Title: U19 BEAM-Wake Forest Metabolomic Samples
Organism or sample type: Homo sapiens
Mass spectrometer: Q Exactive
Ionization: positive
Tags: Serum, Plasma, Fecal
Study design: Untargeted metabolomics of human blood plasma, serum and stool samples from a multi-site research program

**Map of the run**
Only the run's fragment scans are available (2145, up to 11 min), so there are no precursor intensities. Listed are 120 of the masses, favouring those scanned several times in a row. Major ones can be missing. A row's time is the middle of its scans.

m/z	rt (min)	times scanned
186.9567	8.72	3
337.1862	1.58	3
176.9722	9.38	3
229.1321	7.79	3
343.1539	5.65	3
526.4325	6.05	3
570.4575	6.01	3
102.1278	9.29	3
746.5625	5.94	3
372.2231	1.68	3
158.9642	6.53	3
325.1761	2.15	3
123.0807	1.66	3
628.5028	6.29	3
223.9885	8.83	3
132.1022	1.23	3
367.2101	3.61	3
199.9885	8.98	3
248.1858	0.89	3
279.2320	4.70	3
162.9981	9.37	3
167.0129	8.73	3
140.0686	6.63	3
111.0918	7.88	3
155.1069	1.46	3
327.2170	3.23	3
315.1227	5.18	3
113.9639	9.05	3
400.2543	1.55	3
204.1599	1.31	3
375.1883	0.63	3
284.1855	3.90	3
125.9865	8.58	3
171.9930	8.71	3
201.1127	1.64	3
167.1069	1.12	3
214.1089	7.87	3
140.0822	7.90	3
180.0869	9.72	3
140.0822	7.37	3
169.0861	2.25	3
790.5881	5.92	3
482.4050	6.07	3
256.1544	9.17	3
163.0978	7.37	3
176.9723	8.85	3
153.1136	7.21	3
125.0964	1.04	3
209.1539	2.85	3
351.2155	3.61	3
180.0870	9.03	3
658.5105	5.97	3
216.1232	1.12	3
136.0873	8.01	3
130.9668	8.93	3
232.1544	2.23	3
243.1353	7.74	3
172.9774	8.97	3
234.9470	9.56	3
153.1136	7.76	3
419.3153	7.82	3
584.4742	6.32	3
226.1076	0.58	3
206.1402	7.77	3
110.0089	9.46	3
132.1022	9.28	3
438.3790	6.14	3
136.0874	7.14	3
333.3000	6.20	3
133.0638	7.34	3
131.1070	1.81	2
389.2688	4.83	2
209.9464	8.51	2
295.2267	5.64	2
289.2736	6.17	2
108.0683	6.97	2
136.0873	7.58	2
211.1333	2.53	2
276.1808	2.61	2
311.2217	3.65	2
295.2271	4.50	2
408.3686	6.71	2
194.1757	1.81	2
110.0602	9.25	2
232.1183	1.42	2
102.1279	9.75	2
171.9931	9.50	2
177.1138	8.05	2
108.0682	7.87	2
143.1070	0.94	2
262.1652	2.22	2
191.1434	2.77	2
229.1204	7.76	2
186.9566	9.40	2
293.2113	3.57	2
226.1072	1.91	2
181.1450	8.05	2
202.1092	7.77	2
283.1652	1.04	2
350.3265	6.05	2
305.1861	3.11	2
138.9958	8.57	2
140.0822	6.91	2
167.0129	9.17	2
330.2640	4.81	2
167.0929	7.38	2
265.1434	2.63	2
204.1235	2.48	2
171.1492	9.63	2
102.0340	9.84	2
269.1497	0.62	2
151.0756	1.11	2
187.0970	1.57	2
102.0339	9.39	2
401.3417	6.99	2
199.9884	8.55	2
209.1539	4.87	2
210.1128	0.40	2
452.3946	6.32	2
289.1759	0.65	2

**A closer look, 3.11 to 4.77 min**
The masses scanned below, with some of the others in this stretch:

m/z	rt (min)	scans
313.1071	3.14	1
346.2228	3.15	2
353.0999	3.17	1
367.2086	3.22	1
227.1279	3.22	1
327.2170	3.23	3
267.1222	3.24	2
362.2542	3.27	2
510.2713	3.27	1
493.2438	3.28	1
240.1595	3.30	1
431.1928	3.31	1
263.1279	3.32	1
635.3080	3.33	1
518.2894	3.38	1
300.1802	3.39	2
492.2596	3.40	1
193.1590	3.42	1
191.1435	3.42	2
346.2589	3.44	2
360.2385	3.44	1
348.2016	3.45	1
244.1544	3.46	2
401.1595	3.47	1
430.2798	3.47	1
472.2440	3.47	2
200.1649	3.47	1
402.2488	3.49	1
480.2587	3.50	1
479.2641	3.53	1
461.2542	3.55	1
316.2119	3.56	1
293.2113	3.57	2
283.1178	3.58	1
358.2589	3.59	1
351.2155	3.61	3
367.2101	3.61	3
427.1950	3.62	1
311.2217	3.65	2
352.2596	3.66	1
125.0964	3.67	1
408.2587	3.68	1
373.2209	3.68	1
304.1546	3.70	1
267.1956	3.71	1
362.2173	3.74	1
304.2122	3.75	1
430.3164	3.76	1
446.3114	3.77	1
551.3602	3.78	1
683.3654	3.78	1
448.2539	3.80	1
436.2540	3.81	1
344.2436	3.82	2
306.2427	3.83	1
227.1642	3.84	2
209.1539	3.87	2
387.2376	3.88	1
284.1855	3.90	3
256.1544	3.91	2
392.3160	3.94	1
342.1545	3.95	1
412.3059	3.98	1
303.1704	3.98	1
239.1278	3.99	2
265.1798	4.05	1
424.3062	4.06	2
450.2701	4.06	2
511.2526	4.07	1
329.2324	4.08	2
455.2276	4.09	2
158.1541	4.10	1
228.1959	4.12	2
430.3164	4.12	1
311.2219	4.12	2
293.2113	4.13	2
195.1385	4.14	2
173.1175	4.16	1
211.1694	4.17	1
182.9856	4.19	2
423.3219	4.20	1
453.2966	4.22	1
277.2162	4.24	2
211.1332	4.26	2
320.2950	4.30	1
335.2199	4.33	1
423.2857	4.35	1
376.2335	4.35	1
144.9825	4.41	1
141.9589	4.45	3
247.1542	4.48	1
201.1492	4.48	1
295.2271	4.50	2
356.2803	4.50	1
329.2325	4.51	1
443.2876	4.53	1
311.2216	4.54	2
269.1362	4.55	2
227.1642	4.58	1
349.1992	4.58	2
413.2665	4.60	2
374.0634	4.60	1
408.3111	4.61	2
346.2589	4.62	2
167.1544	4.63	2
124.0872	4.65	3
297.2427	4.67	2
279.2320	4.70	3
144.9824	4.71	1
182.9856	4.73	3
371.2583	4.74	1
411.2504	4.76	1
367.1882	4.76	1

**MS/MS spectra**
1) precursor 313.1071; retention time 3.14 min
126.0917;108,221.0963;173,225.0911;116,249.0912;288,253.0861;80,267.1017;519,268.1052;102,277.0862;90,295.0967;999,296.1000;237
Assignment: Composition C18H17O5+; not identified further. (p = 1.00).
Peak formulas, by exact mass: 221.0963: C16H13O+ (loss of C2H4O4); 225.0911: C15H13O2+ (loss of C3H4O3); 249.0912: C17H13O2+ (loss of CH2O2 + H2O); 253.0861: C16H13O3+ (loss of C2H4O2); 267.1017: C17H15O3+ (loss of CH2O2); 277.0862: C18H13O3+ (loss of 2 H2O); 295.0967: C18H15O4+ (loss of H2O)

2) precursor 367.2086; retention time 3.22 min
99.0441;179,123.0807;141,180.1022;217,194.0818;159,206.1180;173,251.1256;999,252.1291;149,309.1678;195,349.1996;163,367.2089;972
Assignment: C18H32NaO6+; most likely C18H32O6 as [M+Na]+. No structure assigned. Another ion of the same compound would help confirm this. (p = 0.91).
Peak formulas, by exact mass: 99.0441: C5H7O2+; 123.0807: C8H11O+; 251.1256: C12H20NaO4+ (loss of C6H12O2); 309.1678: C15H26NaO5+ (loss of C3H6O); 349.1996: C18H30NaO5+ (loss of H2O); 367.2089: C18H32NaO6+ precursor

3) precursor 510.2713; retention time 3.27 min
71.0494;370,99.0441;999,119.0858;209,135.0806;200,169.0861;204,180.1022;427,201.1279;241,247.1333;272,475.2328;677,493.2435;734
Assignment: Candidate ion formulas, none certain: C26H40NO9+, score 0.23. By mass alone: 135.0806 C9H11O+, 119.0858 C9H11+, 99.0441 C5H7O2+, 71.0494 C4H7O+.

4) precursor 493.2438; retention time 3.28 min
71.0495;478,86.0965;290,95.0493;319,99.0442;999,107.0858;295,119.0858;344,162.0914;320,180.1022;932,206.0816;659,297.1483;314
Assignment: Candidate ion formulas, none certain: C27H33N4O5+, score 0.15. By mass alone: 119.0858 C9H11+, 107.0858 C8H11+, 99.0442 C5H7O2+, 95.0493 C6H7O+, 86.0965 C5H12N+, 71.0495 C4H7O+.

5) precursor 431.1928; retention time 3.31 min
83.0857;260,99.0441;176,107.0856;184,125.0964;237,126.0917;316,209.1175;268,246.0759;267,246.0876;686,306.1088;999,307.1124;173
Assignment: Ion formula probably C21H27N4O6+. (p = 0.57).
Peak formulas, by exact mass: 83.0857: C6H11+; 99.0441: C5H7O2+; 107.0856: C8H11+; 125.0964: C8H13O+; 126.0917: C7H12NO+; 209.1175: C12H17O3+; 246.0759: C13H12NO4+ (loss of C8H15N3O2); 246.0876: C12H12N3O3+ (loss of C9H15NO3); 306.1088: C14H16N3O5+ (loss of C7H11NO)

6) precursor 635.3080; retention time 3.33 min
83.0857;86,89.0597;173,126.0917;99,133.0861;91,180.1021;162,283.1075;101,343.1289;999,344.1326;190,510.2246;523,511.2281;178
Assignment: C34H43N4O8+; most likely C34H42N4O8 as [M+H]+. No structure assigned. (p = 0.96). Class: Tetrapyrroles and derivatives.
Peak formulas, by exact mass: 83.0857: C6H11+; 126.0917: C7H12NO+; 180.1021: C10H14NO2+; 283.1075: C16H15N2O3+; 343.1289: C18H19N2O5+; 510.2246: C27H32N3O7+ (loss of C7H11NO)

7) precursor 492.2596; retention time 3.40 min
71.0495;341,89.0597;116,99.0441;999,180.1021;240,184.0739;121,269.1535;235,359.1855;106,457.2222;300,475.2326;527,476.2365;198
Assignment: Composition C26H38NO8+; not identified further. (p = 0.93).
Peak formulas, by exact mass: 71.0495: C4H7O+; 89.0597: C4H9O2+; 99.0441: C5H7O2+; 180.1021: C10H14NO2+; 269.1535: C18H21O2+; 359.1855: C21H27O5+ (loss of C5H11NO3); 457.2222: C26H33O7+ (loss of H2O + NH3); 475.2326: C26H35O8+ (loss of NH3)

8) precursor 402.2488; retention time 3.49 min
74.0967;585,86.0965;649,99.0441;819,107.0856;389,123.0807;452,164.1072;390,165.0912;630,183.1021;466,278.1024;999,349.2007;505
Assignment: Composition C20H36NO7+; not identified further. (p = 0.91).
Peak formulas, by exact mass: 99.0441: C5H7O2+; 107.0856: C8H11+; 123.0807: C8H11O+; 164.1072: C10H14NO+; 165.0912: C10H13O2+; 183.1021: C10H15O3+; 349.2007: C20H29O5+ (loss of 2 H2O + NH3)

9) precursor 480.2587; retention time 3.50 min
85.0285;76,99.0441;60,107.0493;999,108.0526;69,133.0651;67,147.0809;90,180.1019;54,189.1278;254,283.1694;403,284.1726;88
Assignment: [M+NH4]+ of C25H34O8. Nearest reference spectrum 2-[1,7-bis(4-hydroxyphenyl)heptan-3-yloxy]-6-(hydroxymethyl)oxane-3,4,5-triol, OCC1OC(OC(CCCCc2ccc(O)cc2)CCc2ccc(O)cc2)C(O)C(O)C1O; the fit is partial, so an isomer is as likely. Compound class: Phenylpropanoids and polyketides / Diarylheptanoids.
Peak formulas, by exact mass: 85.0285: C4H5O2+; 107.0493: C7H7O+; 133.0651: C9H9O+; 147.0809: C10H11O+; 189.1278: C13H17O+; 283.1694: C19H23O2+ (loss of C6H15NO6)

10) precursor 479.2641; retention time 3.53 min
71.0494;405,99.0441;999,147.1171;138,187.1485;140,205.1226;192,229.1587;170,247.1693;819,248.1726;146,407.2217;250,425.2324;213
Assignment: Composition C26H39O8+; not identified further. (p = 0.99).
Peak formulas, by exact mass: 71.0494: C4H7O+; 99.0441: C5H7O2+; 147.1171: C11H15+; 187.1485: C14H19+; 205.1226: C13H17O2+; 229.1587: C16H21O+; 247.1693: C16H23O2+; 407.2217: C26H31O4+; 425.2324: C26H33O5+ (loss of 3 H2O)

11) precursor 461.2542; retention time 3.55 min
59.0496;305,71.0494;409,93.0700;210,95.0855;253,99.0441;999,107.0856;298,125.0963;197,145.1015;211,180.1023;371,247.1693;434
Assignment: Composition C26H37O7+; not identified further. (p = 0.93).
Peak formulas, by exact mass: 59.0496: C3H7O+; 71.0494: C4H7O+; 93.0700: C7H9+; 95.0855: C7H11+; 99.0441: C5H7O2+; 107.0856: C8H11+; 125.0963: C8H13O+; 145.1015: C11H13+; 247.1693: C16H23O2+

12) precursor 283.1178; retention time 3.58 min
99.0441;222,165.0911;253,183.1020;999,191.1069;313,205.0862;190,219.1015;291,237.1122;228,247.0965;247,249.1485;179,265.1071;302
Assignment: C14H19O6+; most likely C14H18O6 as [M+H]+. No structure assigned. (p = 0.94).
Peak formulas, by exact mass: 99.0441: C5H7O2+ (loss of C9H12O4); 165.0911: C10H13O2+ (loss of C4H6O4); 183.1020: C10H15O3+ (loss of C4H4O3); 191.1069: C12H15O2+ (loss of C2H4O4); 205.0862: C12H13O3+ (loss of C2H6O3); 219.1015: C13H15O3+ (loss of CH2O2 + H2O); 237.1122: C13H17O4+ (loss of CH2O2); 247.0965: C14H15O4+ (loss of 2 H2O); 265.1071: C14H17O5+ (loss of H2O)
Chance of each structure for C14H18O6 [M+H]+: CC1CCC2C(=O)C(=O)OC3OC4(C)CCC1C32OO4 0.38; CC1C(=O)OC2OC3(C)CCC4CC(=O)CC1C42OO3 0.03; not listed 0.59

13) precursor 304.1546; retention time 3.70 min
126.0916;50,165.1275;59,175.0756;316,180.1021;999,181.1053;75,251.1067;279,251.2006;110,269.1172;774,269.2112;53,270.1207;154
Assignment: Composition C17H22NO4+; not identified further. (p = 1.00).
Peak formulas, by exact mass: 165.1275: C11H17O+ (loss of C6H5NO3); 175.0756: C11H11O2+ (loss of C6H11NO2); 180.1021: C10H14NO2+ (loss of C7H8O2); 251.1067: C17H15O2+ (loss of 2 H2O + NH3); 269.1172: C17H17O3+ (loss of H2O + NH3)

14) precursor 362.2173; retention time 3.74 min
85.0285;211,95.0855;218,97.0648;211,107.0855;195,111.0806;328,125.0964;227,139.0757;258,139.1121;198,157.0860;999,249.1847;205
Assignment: C17H32NO7+; most likely C17H28O7 as [M+NH4]+. No structure assigned. (p = 0.94).
Peak formulas, by exact mass: 85.0285: C4H5O2+; 95.0855: C7H11+; 97.0648: C6H9O+; 107.0855: C8H11+; 111.0806: C7H11O+; 125.0964: C8H13O+; 139.0757: C8H11O2+; 139.1121: C9H15O+; 157.0860: C8H13O3+; 249.1847: C16H25O2+
Chance of each structure for C17H28O7 [M+NH4]+: Monic acid A, CC(=CC(=O)O)CC1OCC(CC2OC2C(C)C(C)O)C(O)C1O 0.28; not listed 0.72

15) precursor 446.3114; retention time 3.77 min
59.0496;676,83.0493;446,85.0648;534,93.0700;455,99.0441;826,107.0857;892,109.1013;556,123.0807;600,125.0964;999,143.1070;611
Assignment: Composition C23H44NO7+; not identified further. (p = 0.92).
Peak formulas, by exact mass: 59.0496: C3H7O+; 83.0493: C5H7O+; 85.0648: C5H9O+; 93.0700: C7H9+; 99.0441: C5H7O2+; 107.0857: C8H11+; 109.1013: C8H13+; 123.0807: C8H11O+; 125.0964: C8H13O+; 143.1070: C8H15O2+

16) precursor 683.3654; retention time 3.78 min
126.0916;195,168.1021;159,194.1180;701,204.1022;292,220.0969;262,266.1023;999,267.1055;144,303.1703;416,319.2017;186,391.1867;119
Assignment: Candidate ion formulas, none certain: C36H51N4O9+, score 0.13. By mass alone: 126.0916 C7H12NO+.

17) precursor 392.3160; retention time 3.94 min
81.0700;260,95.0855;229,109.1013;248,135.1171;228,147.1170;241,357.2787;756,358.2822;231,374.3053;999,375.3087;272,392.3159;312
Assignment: Composition C24H42NO3+; not identified further. (p = 1.00). Class: Steroids and steroid derivatives.
Peak formulas, by exact mass: 81.0700: C6H9+; 95.0855: C7H11+; 109.1013: C8H13+; 135.1171: C10H15+; 147.1170: C11H15+; 357.2787: C24H37O2+ (loss of H2O + NH3); 374.3053: C24H40NO2+ (loss of H2O); 392.3159: C24H42NO3+ precursor

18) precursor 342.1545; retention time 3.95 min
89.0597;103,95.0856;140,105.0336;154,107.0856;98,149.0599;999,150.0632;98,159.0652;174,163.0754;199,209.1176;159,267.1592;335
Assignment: C16H24NO7+; most likely C16H20O7 as [M+NH4]+. No structure assigned. (p = 0.99). Class: Benzene and substituted derivatives.
Peak formulas, by exact mass: 89.0597: C4H9O2+; 95.0856: C7H11+; 105.0336: C7H5O+; 107.0856: C8H11+; 149.0599: C9H9O2+ (loss of C7H15NO5); 159.0652: C7H11O4+ (loss of C9H13NO3); 163.0754: C10H11O2+ (loss of C6H13NO5); 209.1176: C12H17O3+ (loss of C4H7NO4); 267.1592: C15H23O4+ (loss of CHNO3)

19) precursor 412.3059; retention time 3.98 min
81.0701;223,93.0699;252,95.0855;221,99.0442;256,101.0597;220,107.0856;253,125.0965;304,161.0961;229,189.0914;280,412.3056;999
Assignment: Composition C23H42NO5+; not identified further. (p = 0.95).
Peak formulas, by exact mass: 81.0701: C6H9+; 93.0699: C7H9+; 95.0855: C7H11+; 99.0442: C5H7O2+; 101.0597: C5H9O2+; 107.0856: C8H11+; 125.0965: C8H13O+; 161.0961: C11H13O+; 189.0914: C12H13O2+; 412.3056: C23H42NO5+ precursor

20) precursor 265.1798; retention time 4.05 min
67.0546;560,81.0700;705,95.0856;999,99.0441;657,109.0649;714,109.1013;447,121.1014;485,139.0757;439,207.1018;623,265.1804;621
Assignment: Precursor ion composition C16H25O3+; no structure assigned.
Peak formulas, by exact mass: 67.0546: C5H7+ (loss of C11H18O3); 81.0700: C6H9+ (loss of C10H16O3); 95.0856: C7H11+ (loss of C9H14O3); 99.0441: C5H7O2+ (loss of C11H18O); 109.0649: C7H9O+ (loss of C9H16O2); 109.1013: C8H13+ (loss of C8H12O3); 121.1014: C9H13+ (loss of C7H12O3); 139.0757: C8H11O2+ (loss of C8H14O); 207.1018: C12H15O3+ (loss of C4H10); 265.1804: C16H25O3+ precursor

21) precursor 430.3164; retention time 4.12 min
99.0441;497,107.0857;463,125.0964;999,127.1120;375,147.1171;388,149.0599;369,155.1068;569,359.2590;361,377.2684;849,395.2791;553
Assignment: Composition C23H44NO6+; not identified further. (p = 0.97).
Peak formulas, by exact mass: 99.0441: C5H7O2+; 107.0857: C8H11+; 125.0964: C8H13O+; 127.1120: C8H15O+; 147.1171: C11H15+; 149.0599: C9H9O2+; 155.1068: C9H15O2+; 359.2590: C23H35O3+; 377.2684: C23H37O4+ (loss of 2 H2O + NH3); 395.2791: C23H39O5+ (loss of H2O + NH3)

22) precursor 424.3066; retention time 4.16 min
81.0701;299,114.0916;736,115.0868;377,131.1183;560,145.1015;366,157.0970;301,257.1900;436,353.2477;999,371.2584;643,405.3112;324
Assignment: Composition C24H42NO5+; not identified further. This scan alone may not settle the call. (p = 0.98).
Peak formulas, by exact mass: 81.0701: C6H9+; 145.1015: C11H13+; 353.2477: C24H33O2+; 371.2584: C24H35O3+ (loss of 2 H2O + NH3)

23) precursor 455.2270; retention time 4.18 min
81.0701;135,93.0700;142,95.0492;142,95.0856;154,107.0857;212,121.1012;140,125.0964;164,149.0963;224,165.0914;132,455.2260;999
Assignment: Ion formula probably C21H36NaO9+. This scan alone may not settle the call. (p = 0.69).
Peak formulas, by exact mass: 81.0701: C6H9+; 93.0700: C7H9+; 95.0492: C6H7O+; 95.0856: C7H11+; 107.0857: C8H11+; 121.1012: C9H13+; 125.0964: C8H13O+; 149.0963: C10H13O+; 165.0914: C10H13O2+; 455.2260: C21H36NaO9+ precursor

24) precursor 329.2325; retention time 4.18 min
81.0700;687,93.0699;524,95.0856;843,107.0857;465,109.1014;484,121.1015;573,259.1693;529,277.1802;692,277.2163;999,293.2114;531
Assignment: C18H33O5+; most likely C18H32O5 as [M+H]+. No structure assigned. (p = 0.75).
Peak formulas, by exact mass: 81.0700: C6H9+; 93.0699: C7H9+; 95.0856: C7H11+; 107.0857: C8H11+; 109.1014: C8H13+; 121.1015: C9H13+; 259.1693: C17H23O2+; 277.1802: C17H25O3+; 293.2114: C18H29O3+ (loss of 2 H2O)

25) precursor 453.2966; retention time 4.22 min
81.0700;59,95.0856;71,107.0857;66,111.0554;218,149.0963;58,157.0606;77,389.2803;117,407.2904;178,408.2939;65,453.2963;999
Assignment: Ion formula probably C24H41N2O6+. Another ion of the same compound would help confirm this. (p = 0.69).
Peak formulas, by exact mass: 81.0700: C6H9+; 95.0856: C7H11+; 107.0857: C8H11+; 111.0554: C5H7N2O+; 149.0963: C10H13O+; 157.0606: C6H9N2O3+; 389.2803: C23H37N2O3+ (loss of CH2O2 + H2O); 407.2904: C23H39N2O4+ (loss of CH2O2); 453.2963: C24H41N2O6+ precursor

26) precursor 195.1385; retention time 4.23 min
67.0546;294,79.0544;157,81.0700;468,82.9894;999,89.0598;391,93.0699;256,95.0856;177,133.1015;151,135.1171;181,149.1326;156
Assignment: Composition C12H19O2+; not identified further. (p = 0.99).
Peak formulas, by exact mass: 67.0546: C5H7+ (loss of C7H12O2); 79.0544: C6H7+ (loss of C6H12O2); 81.0700: C6H9+ (loss of C6H10O2); 93.0699: C7H9+ (loss of C5H10O2); 95.0856: C7H11+ (loss of C5H8O2); 133.1015: C10H13+ (loss of C2H6O2); 135.1171: C10H15+ (loss of C2H4O2); 149.1326: C11H17+ (loss of CH2O2)

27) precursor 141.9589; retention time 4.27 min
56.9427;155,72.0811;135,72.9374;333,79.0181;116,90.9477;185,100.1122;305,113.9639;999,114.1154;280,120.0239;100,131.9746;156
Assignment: Reads as iron adduct ion (FeC3H4NO2+). (p = 0.97)

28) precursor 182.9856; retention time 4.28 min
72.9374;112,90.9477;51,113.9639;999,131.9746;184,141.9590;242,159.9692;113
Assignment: Likely inorganic or metal-containing ion. (p = 0.80)

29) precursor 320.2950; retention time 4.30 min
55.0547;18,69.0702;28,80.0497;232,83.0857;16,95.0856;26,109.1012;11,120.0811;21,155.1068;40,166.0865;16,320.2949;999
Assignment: Composition C21H38NO+; not identified further. (p = 0.96).
Peak formulas, by exact mass: 55.0547: C4H7+; 69.0702: C5H9+; 80.0497: C5H6N+; 83.0857: C6H11+; 95.0856: C7H11+; 109.1012: C8H13+; 120.0811: C8H10N+; 320.2949: C21H38NO+ precursor

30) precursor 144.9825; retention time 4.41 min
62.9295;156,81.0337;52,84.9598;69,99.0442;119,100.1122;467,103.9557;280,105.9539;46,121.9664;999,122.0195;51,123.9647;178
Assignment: Likely inorganic or metal-containing ion. This scan alone may not settle the call. (p = 0.78)

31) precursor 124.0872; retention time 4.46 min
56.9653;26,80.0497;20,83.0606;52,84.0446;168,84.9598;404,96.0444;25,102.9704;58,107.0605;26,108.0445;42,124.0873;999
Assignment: Ion formula probably C6H10N3+. This spectrum alone may not be enough to confirm it.

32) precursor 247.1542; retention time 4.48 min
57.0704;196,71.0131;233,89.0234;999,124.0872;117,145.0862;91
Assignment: Tentatively dibutyl (s)-malate, CCCCOC(=O)CC(O)C(=O)OCCCC (C12H22O5, [M+H]+). (p = 0.67). Class: Hydroxy acids and derivatives.
Peak formulas, by exact mass: 57.0704: C4H9+ (loss of C8H14O5); 71.0131: C3H3O2+ (loss of C9H20O3); 89.0234: C3H5O3+ (loss of C9H18O2); 145.0862: C7H13O3+ (loss of C5H10O2)
Chance of each structure for C12H22O5 [M+H]+: dibutyl (s)-malate, CCCCOC(=O)CC(O)C(=O)OCCCC 0.67; not listed 0.33

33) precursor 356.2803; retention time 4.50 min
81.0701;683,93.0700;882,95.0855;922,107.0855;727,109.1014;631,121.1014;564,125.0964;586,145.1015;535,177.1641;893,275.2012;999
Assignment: Ion formula probably C20H38NO4+. (p = 0.59).
Peak formulas, by exact mass: 81.0701: C6H9+; 93.0700: C7H9+; 95.0855: C7H11+; 107.0855: C8H11+; 109.1014: C8H13+; 121.1014: C9H13+; 125.0964: C8H13O+; 145.1015: C11H13+; 177.1641: C13H21+ (loss of C7H17NO4); 275.2012: C18H27O2+

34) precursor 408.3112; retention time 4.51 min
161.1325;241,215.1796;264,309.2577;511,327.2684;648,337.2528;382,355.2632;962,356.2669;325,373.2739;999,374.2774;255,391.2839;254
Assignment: Tentatively 12-Ketolithocholic acid, CC(CCC(=O)O)C1CCC2C3CCC4CC(O)CCC4(C)C3CC(=O)C12C (C24H38O4, [M+NH4]+). (p = 0.55). Class: Steroids and steroid derivatives.
Peak formulas, by exact mass: 161.1325: C12H17+; 215.1796: C16H23+ (loss of C8H19NO4); 309.2577: C23H33+; 327.2684: C23H35O+; 337.2528: C24H33O+; 355.2632: C24H35O2+ (loss of 2 H2O + NH3); 373.2739: C24H37O3+ (loss of H2O + NH3); 391.2839: C24H39O4+ (loss of NH3)
Chance of each structure for C24H38O4 [M+NH4]+: 12-Ketolithocholic acid, CC(CCC(=O)O)C1CCC2C3CCC4CC(O)CCC4(C)C3CC(=O)C12C 0.55; 7beta-Hydroxy-12-oxo-5beta-cholan-24-oic Acid, CC(CCC(=O)O)C1CCC2C3C(O)CC4CCCCC4(C)C3CC(=O)C12C 0.07; 3a,7k-chenodeoxy-cholic-acid, CC(CCC(=O)O)C1CCC2C3C(=O)CC4CC(O)CCC4(C)C3CCC12C 0.06; not listed 0.32

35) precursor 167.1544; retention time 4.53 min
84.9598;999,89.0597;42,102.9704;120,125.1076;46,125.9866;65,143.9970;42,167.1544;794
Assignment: Ion formula probably C10H19N2+. This spectrum alone may not be enough to confirm it. Much of the strong signal is not assigned to this ion.

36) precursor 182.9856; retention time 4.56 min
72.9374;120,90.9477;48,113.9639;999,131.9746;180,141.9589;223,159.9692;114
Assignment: Likely inorganic or metal-containing ion. (p = 0.80)

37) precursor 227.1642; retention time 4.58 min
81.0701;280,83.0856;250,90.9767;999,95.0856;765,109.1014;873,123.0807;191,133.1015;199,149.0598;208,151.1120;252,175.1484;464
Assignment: Composition C13H23O3+; not identified further. (p = 1.00).
Peak formulas, by exact mass: 81.0701: C6H9+ (loss of C7H14O3); 83.0856: C6H11+ (loss of C7H12O3); 95.0856: C7H11+ (loss of C6H12O3); 109.1014: C8H13+ (loss of C5H10O3); 123.0807: C8H11O+ (loss of C5H12O2); 133.1015: C10H13+; 151.1120: C10H15O+ (loss of C3H8O2)

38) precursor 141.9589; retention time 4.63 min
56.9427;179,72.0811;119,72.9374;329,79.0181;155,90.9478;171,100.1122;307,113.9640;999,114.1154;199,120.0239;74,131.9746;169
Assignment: Reads as iron adduct ion (FeC3H4NO2+). (p = 0.97)

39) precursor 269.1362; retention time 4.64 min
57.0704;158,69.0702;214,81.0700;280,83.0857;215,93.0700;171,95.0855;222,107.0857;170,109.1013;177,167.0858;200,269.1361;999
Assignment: Appears at about the same time as scan 32, and the two masses fit one molecule, C12H22O5, as [M+H]+ there and [M+Na]+ here. That would make the ion C12H22NaO5+.
Peak formulas, by exact mass: 57.0704: C4H9+; 69.0702: C5H9+; 81.0700: C6H9+ (loss of C6H13NaO5); 83.0857: C6H11+ (loss of C6H11NaO5); 93.0700: C7H9+; 95.0855: C7H11+ (loss of C5H11NaO5); 107.0857: C8H11+; 109.1013: C8H13+ (loss of C4H9NaO5); 269.1361: C12H22NaO5+ precursor

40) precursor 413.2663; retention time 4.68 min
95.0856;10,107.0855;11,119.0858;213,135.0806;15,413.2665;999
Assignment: Appears at about the same time as scan 34, and together they fit one molecule, C24H38O4, as [M+NH4]+ there and [M+Na]+ here. From this scan alone: [M+Na]+ of C24H38O4; a weak lead is 7alpha-hydroxy-3-oxo-5beta-cholan-24-oate, CC(CCC(=O)O)C1CCC2C3C(O)CC4CC(=O)CCC4(C)C3CCC12C or something close to it. (p = 0.56).
Peak formulas, by exact mass: 95.0856: C7H11+; 107.0855: C8H11+; 119.0858: C9H11+; 135.0806: C9H11O+; 413.2665: C24H38NaO4+ precursor
Chance of each structure for C24H38O4 [M+Na]+: 7alpha-hydroxy-3-oxo-5beta-cholan-24-oate, CC(CCC(=O)O)C1CCC2C3C(O)CC4CC(=O)CCC4(C)C3CCC12C 0.26; CC(CCC(=O)O)C1CCC2C3CC(=O)C4CC(O)CCC4(C)C3CCC12C 0.17; Apocholic acid, CC(CCC(=O)O)C1CCC2=C3CCC4CC(O)CCC4(C)C3CC(O)C21C 0.13; 3beta-Hydroxy-11-oxo-5beta-cholan-24-oic Acid, CC(CCC(=O)O)C1CCC2C3CCC4CC(O)CCC4(C)C3C(=O)CC12C 0.07; not listed 0.37

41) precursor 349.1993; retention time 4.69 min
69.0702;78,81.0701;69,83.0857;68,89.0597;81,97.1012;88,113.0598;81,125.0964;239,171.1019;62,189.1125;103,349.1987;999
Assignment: By mass alone: 171.1019 C9H15O3+, 125.0964 C8H13O+, 113.0598 C6H9O2+, 97.1012 C7H13+, 89.0597 C4H9O2+, 83.0857 C6H11+, 81.0701 C6H9+, 69.0702 C5H9+.

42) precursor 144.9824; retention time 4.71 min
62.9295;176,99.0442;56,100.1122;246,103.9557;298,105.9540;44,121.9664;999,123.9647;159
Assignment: Likely inorganic or metal-containing ion. This scan alone may not settle the call. (p = 0.78)

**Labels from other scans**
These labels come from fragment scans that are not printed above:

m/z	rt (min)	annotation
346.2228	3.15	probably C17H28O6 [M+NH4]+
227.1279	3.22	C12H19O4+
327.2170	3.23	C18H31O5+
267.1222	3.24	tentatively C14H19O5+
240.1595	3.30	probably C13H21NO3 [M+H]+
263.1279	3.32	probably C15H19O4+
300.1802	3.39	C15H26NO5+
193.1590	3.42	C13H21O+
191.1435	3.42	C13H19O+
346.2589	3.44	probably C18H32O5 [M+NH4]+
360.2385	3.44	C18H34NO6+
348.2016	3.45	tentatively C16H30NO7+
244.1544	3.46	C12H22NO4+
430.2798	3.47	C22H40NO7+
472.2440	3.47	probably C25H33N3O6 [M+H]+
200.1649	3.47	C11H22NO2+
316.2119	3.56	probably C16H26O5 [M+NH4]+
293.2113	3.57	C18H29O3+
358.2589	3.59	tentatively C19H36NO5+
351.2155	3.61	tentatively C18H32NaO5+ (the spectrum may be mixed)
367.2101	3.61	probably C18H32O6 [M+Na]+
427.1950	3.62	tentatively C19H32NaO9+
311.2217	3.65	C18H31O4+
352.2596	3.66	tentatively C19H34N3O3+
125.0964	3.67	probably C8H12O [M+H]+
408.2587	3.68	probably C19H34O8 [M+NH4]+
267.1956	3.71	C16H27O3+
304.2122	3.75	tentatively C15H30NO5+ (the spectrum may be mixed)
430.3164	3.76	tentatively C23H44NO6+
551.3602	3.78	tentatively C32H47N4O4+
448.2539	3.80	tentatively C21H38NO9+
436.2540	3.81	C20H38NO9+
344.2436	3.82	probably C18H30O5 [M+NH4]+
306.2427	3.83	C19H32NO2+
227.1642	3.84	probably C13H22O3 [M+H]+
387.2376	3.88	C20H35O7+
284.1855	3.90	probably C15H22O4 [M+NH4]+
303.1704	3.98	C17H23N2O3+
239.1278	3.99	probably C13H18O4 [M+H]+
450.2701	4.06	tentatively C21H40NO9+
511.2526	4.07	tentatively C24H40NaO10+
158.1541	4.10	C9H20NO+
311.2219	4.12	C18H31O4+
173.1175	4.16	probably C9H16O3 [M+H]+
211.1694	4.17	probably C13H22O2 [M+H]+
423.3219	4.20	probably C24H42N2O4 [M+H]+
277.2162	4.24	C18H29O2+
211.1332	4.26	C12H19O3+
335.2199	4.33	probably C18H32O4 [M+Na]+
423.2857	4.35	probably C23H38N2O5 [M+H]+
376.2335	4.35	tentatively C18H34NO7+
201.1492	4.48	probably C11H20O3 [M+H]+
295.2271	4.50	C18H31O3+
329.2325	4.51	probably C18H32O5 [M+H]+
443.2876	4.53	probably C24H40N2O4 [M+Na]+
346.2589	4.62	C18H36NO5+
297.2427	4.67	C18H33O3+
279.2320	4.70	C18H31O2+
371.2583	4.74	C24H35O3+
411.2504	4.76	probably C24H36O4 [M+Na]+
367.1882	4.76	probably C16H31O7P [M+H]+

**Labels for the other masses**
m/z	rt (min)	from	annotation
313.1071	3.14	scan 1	C18H17O5+
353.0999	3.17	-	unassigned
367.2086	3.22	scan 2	probably C18H32O6 [M+Na]+
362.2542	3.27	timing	probably [M+NH4]+ of the molecule that gives 367.2086 (C18H32O6)
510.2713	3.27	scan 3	unassigned
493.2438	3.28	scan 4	unassigned
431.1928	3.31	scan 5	tentatively C21H27N4O6+
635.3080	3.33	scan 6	probably C34H42N4O8 [M+H]+
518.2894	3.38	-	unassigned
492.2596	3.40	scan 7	C26H38NO8+
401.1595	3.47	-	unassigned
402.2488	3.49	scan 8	C20H36NO7+
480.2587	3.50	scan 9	tentatively 2-[1,7-bis(4-hydroxyphenyl)heptan-3-yloxy]-6-(hydroxymethyl)oxane-3,4,5-triol or an isomer, C25H34O8 [M+NH4]+
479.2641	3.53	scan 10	C26H39O8+
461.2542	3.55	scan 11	C26H37O7+
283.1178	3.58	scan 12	probably C14H18O6 [M+H]+
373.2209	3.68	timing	probably [M+H-H2O]+ of the molecule that gives 408.2587 (C19H34O8)
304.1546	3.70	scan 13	C17H22NO4+
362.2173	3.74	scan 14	probably C17H28O7 [M+NH4]+
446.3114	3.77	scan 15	C23H44NO7+
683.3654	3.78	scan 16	unassigned
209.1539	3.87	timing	probably [M+H-H2O]+ of the molecule that gives 227.1642 (C13H22O3)
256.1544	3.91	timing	probably [M+NH4]+ of the molecule that gives 239.1278 (C13H18O4)
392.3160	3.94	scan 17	C24H42NO3+
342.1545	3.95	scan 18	probably C16H20O7 [M+NH4]+
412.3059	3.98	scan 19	C23H42NO5+
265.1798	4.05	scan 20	C16H25O3+
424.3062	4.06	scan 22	probably C24H42NO5+
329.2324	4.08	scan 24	probably C18H32O5 [M+H]+
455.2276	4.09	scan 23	tentatively C21H36NaO9+
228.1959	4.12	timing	probably [M+NH4]+ of the molecule that gives 211.1694 (C13H22O2)
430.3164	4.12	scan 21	C23H44NO6+
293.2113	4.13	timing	probably [M+H-2H2O]+ of the molecule that gives 329.2324 (C18H32O5)
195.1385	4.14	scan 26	C12H19O2+
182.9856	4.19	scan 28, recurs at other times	probably an inorganic or metal-containing ion (perhaps background, or a peak's tail)
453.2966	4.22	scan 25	tentatively C24H41N2O6+
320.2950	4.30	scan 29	C21H38NO+
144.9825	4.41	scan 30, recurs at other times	probably an inorganic or metal-containing ion (perhaps background, or a peak's tail)
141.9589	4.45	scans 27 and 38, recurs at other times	probably an iron adduct ion (perhaps background, or a peak's tail)
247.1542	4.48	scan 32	tentatively dibutyl (s)-malate, C12H22O5 [M+H]+, usually a lab contaminant
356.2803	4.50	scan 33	tentatively C20H38NO4+
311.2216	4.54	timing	probably [M+H-H2O]+ of the molecule that gives 329.2325 (C18H32O5)
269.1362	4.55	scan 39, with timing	probably [M+Na]+ of the molecule that gives 247.1542 (tentatively dibutyl (s)-malate), usually a lab contaminant
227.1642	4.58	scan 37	C13H23O3+
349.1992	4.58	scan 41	unassigned
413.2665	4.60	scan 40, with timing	tentatively 7alpha-hydroxy-3-oxo-5beta-cholan-24-oate or an isomer, C24H38O4 [M+Na]+, though it may just be [M+Na]+ of the molecule that gives 408.3111 (tentatively 12-Ketolithocholic acid)
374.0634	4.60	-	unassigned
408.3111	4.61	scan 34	tentatively 12-Ketolithocholic acid, C24H38O4 [M+NH4]+
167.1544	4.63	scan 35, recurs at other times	tentatively C10H19N2+ (the spectrum may be mixed) (perhaps background, or a peak's tail)
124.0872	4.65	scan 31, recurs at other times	tentatively C6H10N3+ (perhaps background, or a peak's tail)
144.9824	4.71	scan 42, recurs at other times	probably an inorganic or metal-containing ion (perhaps background, or a peak's tail)
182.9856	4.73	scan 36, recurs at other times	probably an inorganic or metal-containing ion (perhaps background, or a peak's tail)

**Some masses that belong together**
- At 3.22 min, 2 masses probably come from one molecule, C18H32O6: 367.2086 [M+Na]+ and 362.2542 [M+NH4]+.
- At 3.68 min, 2 masses probably come from one molecule, C19H34O8: 408.2587 [M+NH4]+ and 373.2209 [M+H-H2O]+.
- At 3.84 min, 2 masses probably come from one molecule, C13H22O3: 227.1642 [M+H]+ and 209.1539 [M+H-H2O]+.
- At 3.99 min, 2 masses probably come from one molecule, C13H18O4: 239.1278 [M+H]+ and 256.1544 [M+NH4]+.
- At 4.08 min, 2 masses probably come from one molecule, C18H32O5: 329.2324 [M+H]+ and 293.2113 [M+H-2H2O]+.
- At 4.17 min, 2 masses probably come from one molecule, C13H22O2: 211.1694 [M+H]+ and 228.1959 [M+NH4]+.
- At 4.48 min, 2 masses probably come from one molecule, tentatively dibutyl (s)-malate (C12H22O5), usually a lab contaminant: 247.1542 [M+H]+ and 269.1362 [M+Na]+.
- At 4.51 min, 2 masses probably come from one molecule, C18H32O5: 329.2325 [M+H]+ and 311.2216 [M+H-H2O]+.